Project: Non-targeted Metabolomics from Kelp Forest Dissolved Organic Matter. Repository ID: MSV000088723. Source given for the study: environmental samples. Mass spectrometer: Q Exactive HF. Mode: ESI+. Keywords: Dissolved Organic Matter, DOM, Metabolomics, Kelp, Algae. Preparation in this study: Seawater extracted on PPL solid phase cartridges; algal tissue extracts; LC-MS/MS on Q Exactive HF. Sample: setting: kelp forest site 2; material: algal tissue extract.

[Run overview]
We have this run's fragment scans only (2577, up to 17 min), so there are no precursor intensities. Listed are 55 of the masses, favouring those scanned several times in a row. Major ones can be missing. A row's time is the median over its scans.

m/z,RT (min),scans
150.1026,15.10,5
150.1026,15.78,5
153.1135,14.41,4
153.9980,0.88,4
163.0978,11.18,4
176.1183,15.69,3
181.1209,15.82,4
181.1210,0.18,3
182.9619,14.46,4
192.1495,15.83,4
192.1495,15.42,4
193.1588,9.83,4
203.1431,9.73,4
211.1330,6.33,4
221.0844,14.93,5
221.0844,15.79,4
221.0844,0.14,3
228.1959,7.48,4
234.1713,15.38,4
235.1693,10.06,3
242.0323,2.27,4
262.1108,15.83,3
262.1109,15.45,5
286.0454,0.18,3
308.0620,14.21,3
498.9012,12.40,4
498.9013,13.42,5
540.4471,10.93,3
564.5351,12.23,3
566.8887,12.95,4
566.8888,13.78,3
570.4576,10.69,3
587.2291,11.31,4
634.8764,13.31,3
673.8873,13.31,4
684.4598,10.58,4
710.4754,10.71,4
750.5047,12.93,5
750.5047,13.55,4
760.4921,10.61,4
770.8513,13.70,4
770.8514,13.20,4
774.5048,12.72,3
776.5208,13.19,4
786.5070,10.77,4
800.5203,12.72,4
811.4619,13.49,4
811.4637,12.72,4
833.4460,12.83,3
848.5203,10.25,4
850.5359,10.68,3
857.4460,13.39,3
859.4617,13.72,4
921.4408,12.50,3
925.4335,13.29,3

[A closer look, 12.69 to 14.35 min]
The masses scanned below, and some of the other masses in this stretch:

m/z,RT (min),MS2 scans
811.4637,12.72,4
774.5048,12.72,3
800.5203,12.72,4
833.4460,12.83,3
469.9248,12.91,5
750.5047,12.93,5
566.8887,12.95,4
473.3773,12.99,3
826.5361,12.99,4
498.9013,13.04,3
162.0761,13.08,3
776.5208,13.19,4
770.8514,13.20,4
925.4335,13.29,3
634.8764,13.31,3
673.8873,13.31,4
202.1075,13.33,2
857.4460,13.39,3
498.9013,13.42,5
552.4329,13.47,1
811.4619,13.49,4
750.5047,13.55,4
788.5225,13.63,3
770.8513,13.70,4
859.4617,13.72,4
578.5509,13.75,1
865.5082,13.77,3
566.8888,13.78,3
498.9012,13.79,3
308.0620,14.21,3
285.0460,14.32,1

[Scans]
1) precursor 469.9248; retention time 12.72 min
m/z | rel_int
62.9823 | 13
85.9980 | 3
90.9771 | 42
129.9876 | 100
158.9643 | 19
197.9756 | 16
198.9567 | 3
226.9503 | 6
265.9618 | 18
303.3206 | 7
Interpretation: Reads as inorganic or metal-containing ion.

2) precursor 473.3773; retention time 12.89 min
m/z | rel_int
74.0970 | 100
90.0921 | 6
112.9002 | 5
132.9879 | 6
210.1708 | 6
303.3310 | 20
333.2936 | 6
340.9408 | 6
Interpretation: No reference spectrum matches. Ranked ion formulas (unconfirmed): C26H53N2O3S+, score 0.27. Small ions: 90.0921 C4H12NO+, 74.0970 C4H12N+.

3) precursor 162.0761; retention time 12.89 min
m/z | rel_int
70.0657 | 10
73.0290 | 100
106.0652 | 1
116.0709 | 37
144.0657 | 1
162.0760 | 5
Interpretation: The ion is C6H12NO4+.
Peak assignments: 70.0657 C4H8N+ (C2H4O4 lost); 73.0290 C3H5O2+ (C3H7NO2 lost); 116.0709 C5H10NO2+ (CH2O2 lost); 162.0760 C6H12NO4+ (precursor)

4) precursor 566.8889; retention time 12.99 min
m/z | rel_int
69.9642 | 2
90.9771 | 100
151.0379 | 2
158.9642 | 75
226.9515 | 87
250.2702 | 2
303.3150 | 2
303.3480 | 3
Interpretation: Reads as salt cluster ion.

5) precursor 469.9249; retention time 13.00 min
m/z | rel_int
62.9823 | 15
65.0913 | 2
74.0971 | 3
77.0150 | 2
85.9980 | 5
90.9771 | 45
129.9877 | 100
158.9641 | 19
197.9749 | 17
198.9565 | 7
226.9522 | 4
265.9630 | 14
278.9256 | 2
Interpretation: Reads as inorganic or metal-containing ion.

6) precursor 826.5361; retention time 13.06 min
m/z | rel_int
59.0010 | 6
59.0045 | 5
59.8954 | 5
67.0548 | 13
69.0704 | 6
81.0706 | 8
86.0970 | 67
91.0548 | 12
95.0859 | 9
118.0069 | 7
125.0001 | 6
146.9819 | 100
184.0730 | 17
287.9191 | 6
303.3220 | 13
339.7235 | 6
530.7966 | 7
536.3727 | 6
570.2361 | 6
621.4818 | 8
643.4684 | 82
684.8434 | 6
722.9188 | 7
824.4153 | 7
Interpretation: Likely formula C46H78NO8P ([M+Na]+, ion C46H78NNaO8P+). Likely class: Glycerophospholipids.
Peak assignments: 67.0548 C5H7+; 69.0704 C5H9+; 81.0706 C6H9+; 86.0970 C5H12N+; 91.0548 C7H7+; 95.0859 C7H11+; 146.9819 C2H5NaO4P+; 643.4684 C34H69NaO7P+

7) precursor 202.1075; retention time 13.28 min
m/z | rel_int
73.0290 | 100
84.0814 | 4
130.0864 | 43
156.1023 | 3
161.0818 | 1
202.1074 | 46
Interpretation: The ion is C9H16NO4+. Likely class: Carboxylic acids and derivatives.
Peak assignments: 73.0290 C3H5O2+; 130.0864 C6H12NO2+ (C3H4O2 lost); 202.1074 C9H16NO4+ (precursor)

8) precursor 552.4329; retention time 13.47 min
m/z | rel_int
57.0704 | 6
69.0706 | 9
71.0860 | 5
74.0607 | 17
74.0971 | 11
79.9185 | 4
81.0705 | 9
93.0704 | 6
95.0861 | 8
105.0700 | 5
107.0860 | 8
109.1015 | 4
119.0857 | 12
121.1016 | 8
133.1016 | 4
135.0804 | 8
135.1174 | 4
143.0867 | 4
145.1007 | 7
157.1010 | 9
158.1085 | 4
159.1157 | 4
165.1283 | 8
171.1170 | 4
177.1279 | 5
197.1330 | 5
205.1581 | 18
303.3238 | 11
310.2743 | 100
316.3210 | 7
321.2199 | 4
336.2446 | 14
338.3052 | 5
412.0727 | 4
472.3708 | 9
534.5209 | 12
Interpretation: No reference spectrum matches. Formula: undetermined. Small ions: 165.1283 C11H17O+, 135.0804 C9H11O+, 121.1016 C9H13+, 119.0857 C9H11+, 107.0860 C8H11+, 95.0861 C7H11+, 93.0704 C7H9+, 81.0705 C6H9+, 74.0971 C4H12N+, 71.0860 C5H11+, 57.0704 C4H9+.

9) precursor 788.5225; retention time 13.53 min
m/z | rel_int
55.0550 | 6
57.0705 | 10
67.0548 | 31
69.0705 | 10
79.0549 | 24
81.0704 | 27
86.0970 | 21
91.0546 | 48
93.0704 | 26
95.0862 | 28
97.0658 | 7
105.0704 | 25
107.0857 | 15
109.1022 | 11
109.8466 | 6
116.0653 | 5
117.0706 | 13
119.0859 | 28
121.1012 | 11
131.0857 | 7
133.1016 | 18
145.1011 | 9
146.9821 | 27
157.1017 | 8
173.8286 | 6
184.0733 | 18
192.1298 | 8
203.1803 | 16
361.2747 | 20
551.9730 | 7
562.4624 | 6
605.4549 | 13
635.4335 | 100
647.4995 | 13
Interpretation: Tentative composition C45H75NO8P+. Likely class: Glycerophospholipids.
Peak assignments: 55.0550 C4H7+; 57.0705 C4H9+; 67.0548 C5H7+; 69.0705 C5H9+; 79.0549 C6H7+; 81.0704 C6H9+; 86.0970 C5H12N+; 91.0546 C7H7+; 93.0704 C7H9+; 95.0862 C7H11+; 97.0658 C6H9O+; 105.0704 C8H9+; 107.0857 C8H11+; 109.1022 C8H13+; 117.0706 C9H9+; 119.0859 C9H11+; 121.1012 C9H13+; 131.0857 C10H11+; 133.1016 C10H13+; 145.1011 C11H13+; 157.1017 C12H13+; 184.0733 C5H15NO4P+; 203.1803 C15H23+; 361.2747 C23H37O3+; 605.4549 C33H66O7P+

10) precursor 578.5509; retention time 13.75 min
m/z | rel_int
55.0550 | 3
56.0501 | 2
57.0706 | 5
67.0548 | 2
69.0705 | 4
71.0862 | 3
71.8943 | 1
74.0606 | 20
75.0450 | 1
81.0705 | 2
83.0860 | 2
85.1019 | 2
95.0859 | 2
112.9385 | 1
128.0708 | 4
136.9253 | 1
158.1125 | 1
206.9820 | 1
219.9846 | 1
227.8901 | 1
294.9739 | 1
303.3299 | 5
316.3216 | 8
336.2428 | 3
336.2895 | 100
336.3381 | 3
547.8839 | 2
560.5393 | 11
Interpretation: Tentative composition C37H72NO3+.

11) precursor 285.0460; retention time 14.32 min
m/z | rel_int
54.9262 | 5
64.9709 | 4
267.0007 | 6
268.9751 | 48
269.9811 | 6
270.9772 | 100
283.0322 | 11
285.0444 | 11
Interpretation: Reads as inorganic or metal-containing ion.

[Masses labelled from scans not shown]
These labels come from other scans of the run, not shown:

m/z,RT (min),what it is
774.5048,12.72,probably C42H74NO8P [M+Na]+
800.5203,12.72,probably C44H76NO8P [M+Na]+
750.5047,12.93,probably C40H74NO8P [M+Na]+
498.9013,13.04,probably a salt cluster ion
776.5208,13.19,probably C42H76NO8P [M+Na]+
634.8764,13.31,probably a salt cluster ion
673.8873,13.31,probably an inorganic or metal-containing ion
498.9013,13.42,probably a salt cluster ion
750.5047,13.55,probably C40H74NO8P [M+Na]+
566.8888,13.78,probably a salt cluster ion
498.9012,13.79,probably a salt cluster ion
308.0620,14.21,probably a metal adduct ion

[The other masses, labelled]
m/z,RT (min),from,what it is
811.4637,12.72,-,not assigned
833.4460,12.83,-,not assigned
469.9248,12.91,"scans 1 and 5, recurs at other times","probably an inorganic or metal-containing ion (perhaps background, or a peak's tail)"
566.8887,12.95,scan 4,probably a salt cluster ion
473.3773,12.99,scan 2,not assigned
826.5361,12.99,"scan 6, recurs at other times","probably C46H78NO8P [M+Na]+ (perhaps background, or a peak's tail)"
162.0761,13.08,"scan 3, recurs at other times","C6H12NO4+ (perhaps background, or a peak's tail)"
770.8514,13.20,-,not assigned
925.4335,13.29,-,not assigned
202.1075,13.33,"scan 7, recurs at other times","C9H16NO4+ (perhaps background, or a peak's tail)"
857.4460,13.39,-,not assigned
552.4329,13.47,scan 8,not assigned
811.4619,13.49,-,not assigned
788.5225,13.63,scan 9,tentatively C45H75NO8P+
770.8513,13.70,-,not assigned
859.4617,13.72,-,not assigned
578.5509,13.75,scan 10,tentatively C37H72NO3+
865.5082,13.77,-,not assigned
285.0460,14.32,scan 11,probably an inorganic or metal-containing ion